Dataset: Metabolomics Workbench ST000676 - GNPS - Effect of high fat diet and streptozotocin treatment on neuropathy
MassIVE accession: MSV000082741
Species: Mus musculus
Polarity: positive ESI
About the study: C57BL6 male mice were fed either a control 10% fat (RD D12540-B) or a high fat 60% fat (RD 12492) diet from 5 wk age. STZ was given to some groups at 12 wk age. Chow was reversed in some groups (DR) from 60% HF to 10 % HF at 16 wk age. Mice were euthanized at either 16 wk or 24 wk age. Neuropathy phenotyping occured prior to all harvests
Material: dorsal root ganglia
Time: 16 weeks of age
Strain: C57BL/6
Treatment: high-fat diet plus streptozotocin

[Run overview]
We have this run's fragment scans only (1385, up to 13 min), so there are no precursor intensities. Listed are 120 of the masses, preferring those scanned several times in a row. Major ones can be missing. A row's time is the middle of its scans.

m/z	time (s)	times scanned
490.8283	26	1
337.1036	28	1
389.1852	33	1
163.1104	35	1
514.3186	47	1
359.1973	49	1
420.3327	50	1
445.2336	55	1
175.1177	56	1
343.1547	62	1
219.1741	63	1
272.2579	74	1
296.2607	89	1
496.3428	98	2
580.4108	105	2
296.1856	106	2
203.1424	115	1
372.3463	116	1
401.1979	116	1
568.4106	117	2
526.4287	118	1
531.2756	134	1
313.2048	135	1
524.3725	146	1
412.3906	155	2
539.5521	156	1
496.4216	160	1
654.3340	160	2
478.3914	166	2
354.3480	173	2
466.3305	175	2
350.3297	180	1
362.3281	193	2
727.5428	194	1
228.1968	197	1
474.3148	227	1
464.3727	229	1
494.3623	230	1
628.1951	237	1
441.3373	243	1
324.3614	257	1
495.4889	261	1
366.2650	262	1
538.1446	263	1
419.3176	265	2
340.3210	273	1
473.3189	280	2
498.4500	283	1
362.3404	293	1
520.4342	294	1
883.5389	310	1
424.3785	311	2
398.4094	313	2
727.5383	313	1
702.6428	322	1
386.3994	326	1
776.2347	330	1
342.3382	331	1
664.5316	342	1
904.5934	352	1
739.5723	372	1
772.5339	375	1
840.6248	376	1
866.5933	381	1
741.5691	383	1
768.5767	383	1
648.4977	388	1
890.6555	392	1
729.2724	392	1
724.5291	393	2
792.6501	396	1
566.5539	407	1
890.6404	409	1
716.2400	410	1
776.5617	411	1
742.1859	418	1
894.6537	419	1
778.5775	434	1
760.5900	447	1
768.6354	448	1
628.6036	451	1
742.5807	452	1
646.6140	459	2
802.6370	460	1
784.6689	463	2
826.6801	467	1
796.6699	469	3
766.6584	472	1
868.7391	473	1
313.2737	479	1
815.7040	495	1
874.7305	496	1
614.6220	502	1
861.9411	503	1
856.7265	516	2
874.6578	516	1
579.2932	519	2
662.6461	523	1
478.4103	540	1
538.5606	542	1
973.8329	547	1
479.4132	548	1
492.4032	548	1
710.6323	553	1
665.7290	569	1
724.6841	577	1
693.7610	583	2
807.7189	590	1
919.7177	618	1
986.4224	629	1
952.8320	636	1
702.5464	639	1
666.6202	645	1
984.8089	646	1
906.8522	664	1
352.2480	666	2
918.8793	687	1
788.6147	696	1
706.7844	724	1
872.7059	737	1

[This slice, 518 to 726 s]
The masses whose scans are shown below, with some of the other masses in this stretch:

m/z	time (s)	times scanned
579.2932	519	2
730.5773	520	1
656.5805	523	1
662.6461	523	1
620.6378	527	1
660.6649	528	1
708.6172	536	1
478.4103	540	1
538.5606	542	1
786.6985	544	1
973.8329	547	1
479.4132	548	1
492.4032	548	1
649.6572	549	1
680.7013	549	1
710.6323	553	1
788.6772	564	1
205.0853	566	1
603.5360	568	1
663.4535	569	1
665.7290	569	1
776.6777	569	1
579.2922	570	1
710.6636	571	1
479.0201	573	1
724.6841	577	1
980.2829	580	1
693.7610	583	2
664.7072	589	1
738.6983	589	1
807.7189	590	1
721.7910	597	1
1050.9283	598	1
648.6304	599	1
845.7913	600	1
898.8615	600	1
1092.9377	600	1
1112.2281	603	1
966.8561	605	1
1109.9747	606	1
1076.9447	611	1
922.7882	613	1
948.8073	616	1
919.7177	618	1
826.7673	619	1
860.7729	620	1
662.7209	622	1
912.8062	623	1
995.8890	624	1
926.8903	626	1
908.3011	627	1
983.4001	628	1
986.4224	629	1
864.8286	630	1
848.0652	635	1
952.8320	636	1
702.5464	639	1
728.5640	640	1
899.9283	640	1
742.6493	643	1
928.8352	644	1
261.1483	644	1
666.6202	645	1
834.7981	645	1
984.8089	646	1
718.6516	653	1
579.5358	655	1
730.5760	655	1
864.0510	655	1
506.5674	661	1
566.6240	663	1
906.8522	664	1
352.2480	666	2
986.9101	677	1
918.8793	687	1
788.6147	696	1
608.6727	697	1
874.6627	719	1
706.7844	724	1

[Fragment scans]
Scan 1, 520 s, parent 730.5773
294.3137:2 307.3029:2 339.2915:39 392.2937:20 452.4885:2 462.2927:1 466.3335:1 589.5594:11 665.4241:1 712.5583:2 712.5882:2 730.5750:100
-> No formula scored well. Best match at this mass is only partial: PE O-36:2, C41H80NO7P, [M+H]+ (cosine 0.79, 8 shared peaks).

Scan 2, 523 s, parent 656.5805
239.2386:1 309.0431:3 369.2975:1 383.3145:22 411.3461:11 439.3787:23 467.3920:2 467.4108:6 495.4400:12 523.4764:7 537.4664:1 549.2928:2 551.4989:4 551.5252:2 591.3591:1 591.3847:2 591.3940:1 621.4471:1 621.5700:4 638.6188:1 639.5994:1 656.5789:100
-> No formula scored well. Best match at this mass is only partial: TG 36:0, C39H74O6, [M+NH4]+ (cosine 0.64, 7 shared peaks).

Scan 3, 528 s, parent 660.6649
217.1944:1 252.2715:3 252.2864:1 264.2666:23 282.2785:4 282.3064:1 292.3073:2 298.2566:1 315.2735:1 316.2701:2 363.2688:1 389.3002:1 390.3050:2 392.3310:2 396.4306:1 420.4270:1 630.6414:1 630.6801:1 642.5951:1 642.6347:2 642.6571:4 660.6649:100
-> The ion is C44H86NO2+. A better scan would help confirm this.

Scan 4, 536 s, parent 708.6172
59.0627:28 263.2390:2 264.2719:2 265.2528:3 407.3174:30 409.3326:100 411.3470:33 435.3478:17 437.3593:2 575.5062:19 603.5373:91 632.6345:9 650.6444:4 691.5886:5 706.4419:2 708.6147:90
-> The ion is C43H82NO6+. Class: Glycerolipids. A better scan would help confirm this.
Peak formulas, by exact mass: 708.6147 = precursor; 691.5886 = C43H79O6+ loss of NH3; 435.3478 = C27H47O4+; 411.3470 = C25H47O4+; 409.3326 = C25H45O4+; 407.3174 = C25H43O4+

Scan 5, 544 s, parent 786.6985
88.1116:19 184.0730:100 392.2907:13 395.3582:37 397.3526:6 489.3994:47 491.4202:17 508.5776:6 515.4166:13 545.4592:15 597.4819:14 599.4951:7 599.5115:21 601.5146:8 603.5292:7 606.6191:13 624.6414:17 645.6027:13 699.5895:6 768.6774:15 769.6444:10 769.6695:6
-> Losses from the precursor: C6H10O5 to 624.6414. By mass alone: 88.1116 C5H14N+. No formula scored well. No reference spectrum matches.

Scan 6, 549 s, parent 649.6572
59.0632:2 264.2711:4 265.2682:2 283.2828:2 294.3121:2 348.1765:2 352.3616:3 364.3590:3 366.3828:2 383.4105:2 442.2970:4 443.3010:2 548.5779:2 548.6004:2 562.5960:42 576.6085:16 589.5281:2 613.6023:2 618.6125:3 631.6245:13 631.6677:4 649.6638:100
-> Likely inorganic or metal-containing ion.

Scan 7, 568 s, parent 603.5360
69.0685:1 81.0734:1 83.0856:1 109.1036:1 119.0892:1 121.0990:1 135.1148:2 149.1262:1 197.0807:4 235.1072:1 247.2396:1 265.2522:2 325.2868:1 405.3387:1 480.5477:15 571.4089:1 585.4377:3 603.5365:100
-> Tentative composition C39H71O4+. This spectrum alone may not be enough to confirm it.

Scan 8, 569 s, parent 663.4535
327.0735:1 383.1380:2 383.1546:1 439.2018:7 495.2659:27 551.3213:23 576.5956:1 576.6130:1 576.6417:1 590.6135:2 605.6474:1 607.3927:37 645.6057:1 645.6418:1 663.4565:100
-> Tentative composition C42H64O4P+. This spectrum alone may not be enough to confirm it.
Possible structures for C42H63O4P [M+H]+ (probability): 0.20 Tris(2,4-di-tert-butylphenyl)phosphate, CC(C)(C)c1ccc(OP(=O)(Oc2ccc(C(C)(C)C)cc2C(C)(C)C)Oc2ccc(C(C)(C)C)cc2C(C)(C)C)c(C(C)(C)C)c1; 0.80 other
Peak formulas, by exact mass: 663.4565 = precursor; 607.3927 = C38H56O4P+ loss of C4H8; 495.2659 = C30H40O4P+; 439.2018 = C26H32O4P+

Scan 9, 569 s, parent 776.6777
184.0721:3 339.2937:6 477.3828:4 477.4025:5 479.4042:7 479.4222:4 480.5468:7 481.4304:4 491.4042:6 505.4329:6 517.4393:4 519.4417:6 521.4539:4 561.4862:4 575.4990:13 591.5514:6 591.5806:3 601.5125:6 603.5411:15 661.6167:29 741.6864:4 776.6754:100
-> Tentative composition C48H90NO6+.
Peak formulas, by exact mass: 776.6754 = precursor; 661.6167 = C46H79NO+•; 561.4862 = C36H65O4+; 521.4539 = C33H61O4+; 519.4417 = C33H59O4+; 477.3828 = C29H51NO4+•; 339.2937 = C24H37N+•

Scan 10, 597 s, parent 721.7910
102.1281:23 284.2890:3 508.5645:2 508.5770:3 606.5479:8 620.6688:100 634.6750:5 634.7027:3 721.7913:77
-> By mass alone: 102.1281 C6H16N+. Candidate ion formulas, none certain: C48H101N2O+ 0.25. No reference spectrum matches.

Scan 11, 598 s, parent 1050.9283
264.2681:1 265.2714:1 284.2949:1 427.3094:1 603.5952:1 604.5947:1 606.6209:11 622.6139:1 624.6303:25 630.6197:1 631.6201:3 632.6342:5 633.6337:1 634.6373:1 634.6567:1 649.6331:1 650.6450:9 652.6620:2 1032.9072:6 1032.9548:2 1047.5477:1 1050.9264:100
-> Likely formula C64H123NO9 ([M+H]+, ion C64H124NO9+). A better scan would help confirm this.
Possible structures for C64H123NO9 [M+H]+ (probability): 0.14 CCCCCCCCCCCCCC=CC(O)C(COC1OC(CO)C(O)C(O)C1OC(=O)CCCCCCCCCCCCCCC)NC(=O)CCCCCCCCCCCCCCCCCCCCCCC (in silico); 0.05 CCCCCCCCCCCCCC=CC(O)C(COC1OC(COC(=O)CCCCCCCCCCCCCCC)C(O)C(O)C1O)NC(=O)CCCCCCCCCCCCCCCCCCCCCCC (in silico); 0.81 other
Peak formulas, by exact mass: 1050.9264 = precursor; 652.6620 = C42H86NO3+; 650.6450 = C42H84NO3+; 632.6342 = C42H82NO2+; 624.6303 = C40H82NO3+; 622.6139 = C40H80NO3+; 606.6209 = C40H80NO2+; 264.2681 = C18H34N+

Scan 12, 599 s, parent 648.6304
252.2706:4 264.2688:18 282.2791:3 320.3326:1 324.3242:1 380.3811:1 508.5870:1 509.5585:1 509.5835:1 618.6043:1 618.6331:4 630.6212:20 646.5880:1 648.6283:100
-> Fragments are those of a ceramide. Mass fits Cer 18:1;O2/24:1, C42H81NO3, as [M+H]+. Double-bond positions are not determined.
Peak formulas, by exact mass: 648.6283 = precursor; 630.6212 = C42H80NO2+ loss of H2O; 324.3242 = C21H42NO+; 282.2791 = C18H36NO+; 264.2688 = C18H34N+

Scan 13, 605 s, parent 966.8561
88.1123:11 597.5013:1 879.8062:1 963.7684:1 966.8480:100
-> Tentative composition C62H112NO6+. A better scan would help confirm this.
Peak formulas, by exact mass: 966.8480 = precursor; 879.8062 = C58H105NO4+•

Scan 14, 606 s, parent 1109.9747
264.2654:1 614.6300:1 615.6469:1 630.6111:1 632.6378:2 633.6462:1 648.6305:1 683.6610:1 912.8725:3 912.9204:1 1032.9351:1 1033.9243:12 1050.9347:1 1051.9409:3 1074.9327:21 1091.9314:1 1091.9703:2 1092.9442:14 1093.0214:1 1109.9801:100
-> Losses from the precursor: NH3 to 1092.9442, H2O + NH3 to 1074.9327. No formula scored well. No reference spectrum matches.

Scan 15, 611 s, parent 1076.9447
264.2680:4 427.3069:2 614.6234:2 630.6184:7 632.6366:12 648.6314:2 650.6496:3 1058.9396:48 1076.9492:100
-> The ion is C66H126NO9+.

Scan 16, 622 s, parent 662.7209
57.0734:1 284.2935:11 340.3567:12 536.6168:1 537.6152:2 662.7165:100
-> Tentative composition C45H92NO+.
Possible structures for C45H91NO [M+H]+ (probability): 0.17 CCCCCCCCCCCCCCCCCCCCCCCNC(=O)CCCCCCCCCCCCCCCCCCCCC (in silico); 0.83 other
Peak formulas, by exact mass: 662.7165 = precursor; 340.3567 = C22H46NO+; 284.2935 = C18H38NO+

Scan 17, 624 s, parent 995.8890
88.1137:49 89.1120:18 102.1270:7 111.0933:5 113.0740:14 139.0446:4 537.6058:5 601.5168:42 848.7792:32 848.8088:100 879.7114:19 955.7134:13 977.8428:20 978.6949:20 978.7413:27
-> Tentative composition C64H116NO6+. The selected precursor is its M+1 isotope peak.

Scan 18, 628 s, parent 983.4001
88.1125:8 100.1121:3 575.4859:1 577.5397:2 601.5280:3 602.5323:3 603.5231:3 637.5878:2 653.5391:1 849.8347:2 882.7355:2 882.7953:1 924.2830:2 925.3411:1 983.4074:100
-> By mass alone: 100.1121 C6H14N+, 88.1125 C5H14N+. No formula scored well. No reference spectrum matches.

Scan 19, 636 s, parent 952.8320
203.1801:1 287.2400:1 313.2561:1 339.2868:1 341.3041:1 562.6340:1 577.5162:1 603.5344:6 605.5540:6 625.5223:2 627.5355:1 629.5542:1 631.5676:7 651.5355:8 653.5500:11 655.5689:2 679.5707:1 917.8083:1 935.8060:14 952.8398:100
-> Precursor ion composition C61H110NO6+; no structure assigned.
Peak formulas, by exact mass: 952.8398 = precursor; 935.8060 = C61H107O6+ loss of NH3; 655.5689 = C43H75O4+; 653.5500 = C43H73O4+; 651.5355 = C43H71O4+; 631.5676 = C41H75O4+; 627.5355 = C41H71O4+; 605.5540 = C42H71NO+•; 603.5344 = C39H71O4+; 577.5162 = C37H69O4+; 341.3041 = C21H41O3+; 203.1801 = C15H23+

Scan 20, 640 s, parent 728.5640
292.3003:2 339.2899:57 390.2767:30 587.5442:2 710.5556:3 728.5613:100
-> Lipid PE O-36:3 (C41H78NO7P, [M+H]+); chains and positions are not fixed.
Peak formulas, by exact mass: 728.5613 = precursor; 339.2899 = C21H39O3+

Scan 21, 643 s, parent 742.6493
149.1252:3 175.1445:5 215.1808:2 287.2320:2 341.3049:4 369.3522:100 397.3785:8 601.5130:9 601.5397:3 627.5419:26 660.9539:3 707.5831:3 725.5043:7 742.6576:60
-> Fragments are those of a cholesteryl ester. Mass fits CE 24:6, C51H80O2, as [M+NH4]+.
Peak formulas, by exact mass: 742.6576 = precursor; 369.3522 = C27H45+

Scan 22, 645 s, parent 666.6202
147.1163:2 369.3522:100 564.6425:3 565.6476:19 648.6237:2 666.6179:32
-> [M+NH4]+ of CE 18:2, C45H76O2 (rule-based lipid annotation). The chain is known only by its carbons and double bonds.
Peak formulas, by exact mass: 666.6179 = precursor; 369.3522 = C27H45+

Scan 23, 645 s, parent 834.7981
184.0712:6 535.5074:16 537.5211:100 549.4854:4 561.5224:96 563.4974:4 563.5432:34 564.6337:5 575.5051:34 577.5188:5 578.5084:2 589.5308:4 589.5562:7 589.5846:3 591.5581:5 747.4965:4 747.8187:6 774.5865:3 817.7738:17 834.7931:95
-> Likely formula C53H100O5 ([M+NH4]+, ion C53H104NO5+). Class: Glycerolipids.
Peak formulas, by exact mass: 834.7931 = precursor; 589.5562 = C39H73O3+; 577.5188 = C37H69O4+; 561.5224 = C37H69O3+; 537.5211 = C35H69O3+; 535.5074 = C35H67O3+

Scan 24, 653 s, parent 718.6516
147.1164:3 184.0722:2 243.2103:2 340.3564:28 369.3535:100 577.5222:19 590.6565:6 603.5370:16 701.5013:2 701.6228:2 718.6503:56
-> The ion is C49H84NO2+. Class: Steroids and steroid derivatives.
Peak formulas, by exact mass: 718.6503 = precursor; 603.5370 = C42H69NO+•; 577.5222 = C40H67NO+•; 369.3535 = C27H45+; 340.3564 = C22H46NO+

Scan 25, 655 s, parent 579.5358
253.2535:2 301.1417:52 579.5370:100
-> Candidate ion formulas, none certain: C37H71O4+ 0.68. If right, neutral C37H70O4, [M+H]+. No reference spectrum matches.

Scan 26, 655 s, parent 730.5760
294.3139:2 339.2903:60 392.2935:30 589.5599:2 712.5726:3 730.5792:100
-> No formula scored well. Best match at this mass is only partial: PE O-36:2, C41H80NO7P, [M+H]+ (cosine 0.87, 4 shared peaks).

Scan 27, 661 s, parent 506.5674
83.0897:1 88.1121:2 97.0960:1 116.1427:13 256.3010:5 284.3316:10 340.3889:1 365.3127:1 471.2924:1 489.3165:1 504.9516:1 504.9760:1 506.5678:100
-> Tentative composition C35H72N+.
Peak formulas, by exact mass: 506.5678 = precursor; 284.3316 = C19H42N+; 256.3010 = C17H38N+; 116.1427 = C7H18N+; 88.1121 = C5H14N+

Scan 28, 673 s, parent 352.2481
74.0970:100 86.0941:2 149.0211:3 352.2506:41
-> The ion is C20H34NO4+.
Peak formulas, by exact mass: 352.2506 = precursor; 74.0970 = C4H12N+

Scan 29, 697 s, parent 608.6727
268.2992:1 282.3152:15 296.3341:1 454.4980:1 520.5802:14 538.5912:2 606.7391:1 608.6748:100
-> Candidate ion formulas, none certain: C41H86NO+ 0.90. Assuming C41H86NO+: fragment formulas: 538.5912 C36H76NO+, 520.5802 C36H74N+, 282.3152 C19H40N+, 268.2992 C18H38N+. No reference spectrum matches.

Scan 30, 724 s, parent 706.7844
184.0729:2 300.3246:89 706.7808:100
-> Candidate ion formulas, none certain: C48H100NO+ 0.33. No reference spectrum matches.

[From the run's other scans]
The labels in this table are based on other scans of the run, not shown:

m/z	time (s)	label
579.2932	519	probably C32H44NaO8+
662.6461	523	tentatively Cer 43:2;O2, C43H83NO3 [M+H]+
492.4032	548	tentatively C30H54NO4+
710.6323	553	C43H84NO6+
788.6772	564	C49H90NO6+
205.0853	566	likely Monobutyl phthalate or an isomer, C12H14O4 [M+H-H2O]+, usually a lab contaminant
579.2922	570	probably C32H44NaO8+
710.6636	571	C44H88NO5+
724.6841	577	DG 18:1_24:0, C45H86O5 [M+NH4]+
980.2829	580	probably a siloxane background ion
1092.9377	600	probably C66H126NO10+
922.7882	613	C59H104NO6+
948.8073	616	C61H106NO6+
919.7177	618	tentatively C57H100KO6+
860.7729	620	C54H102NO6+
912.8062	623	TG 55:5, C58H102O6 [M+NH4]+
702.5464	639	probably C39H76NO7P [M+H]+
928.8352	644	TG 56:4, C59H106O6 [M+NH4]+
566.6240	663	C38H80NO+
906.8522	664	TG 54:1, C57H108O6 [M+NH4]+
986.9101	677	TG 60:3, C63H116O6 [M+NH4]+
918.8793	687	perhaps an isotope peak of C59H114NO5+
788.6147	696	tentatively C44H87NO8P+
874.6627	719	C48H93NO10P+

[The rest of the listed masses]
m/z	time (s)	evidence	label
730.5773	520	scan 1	unknown
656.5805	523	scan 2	unknown
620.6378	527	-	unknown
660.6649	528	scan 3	probably C44H86NO2+
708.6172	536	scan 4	probably C43H82NO6+
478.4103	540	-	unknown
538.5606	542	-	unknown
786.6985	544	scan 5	unknown
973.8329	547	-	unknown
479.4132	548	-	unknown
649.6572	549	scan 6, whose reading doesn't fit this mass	unknown
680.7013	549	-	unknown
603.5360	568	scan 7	tentatively C39H71O4+
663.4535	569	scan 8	tentatively C42H64O4P+
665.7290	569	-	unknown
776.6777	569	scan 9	tentatively C48H90NO6+
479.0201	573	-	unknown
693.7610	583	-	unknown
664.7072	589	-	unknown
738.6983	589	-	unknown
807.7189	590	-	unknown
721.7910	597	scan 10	unknown
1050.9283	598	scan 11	probably C64H123NO9 [M+H]+
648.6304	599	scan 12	Cer 18:1;O2/24:1, C42H81NO3 [M+H]+
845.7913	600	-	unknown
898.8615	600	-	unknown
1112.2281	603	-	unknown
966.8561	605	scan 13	tentatively C62H112NO6+
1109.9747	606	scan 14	unknown
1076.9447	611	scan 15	probably C66H126NO9+
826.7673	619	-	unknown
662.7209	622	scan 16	tentatively C45H92NO+
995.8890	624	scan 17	perhaps an isotope peak of C64H116NO6+
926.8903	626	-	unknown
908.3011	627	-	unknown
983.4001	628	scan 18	unknown
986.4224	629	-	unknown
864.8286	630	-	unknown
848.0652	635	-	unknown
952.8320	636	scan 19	C61H110NO6+
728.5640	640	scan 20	PE O-36:3, C41H78NO7P [M+H]+
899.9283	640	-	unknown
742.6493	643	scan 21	CE 24:6, C51H80O2 [M+NH4]+
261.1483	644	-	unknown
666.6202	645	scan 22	CE 18:2, C45H76O2 [M+NH4]+
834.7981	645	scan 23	probably C53H100O5 [M+NH4]+
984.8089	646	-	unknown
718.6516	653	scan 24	C49H84NO2+
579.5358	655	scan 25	unknown
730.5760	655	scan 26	unknown
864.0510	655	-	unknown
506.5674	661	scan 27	tentatively C35H72N+
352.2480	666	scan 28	C20H34NO4+
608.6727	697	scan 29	unknown
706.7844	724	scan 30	unknown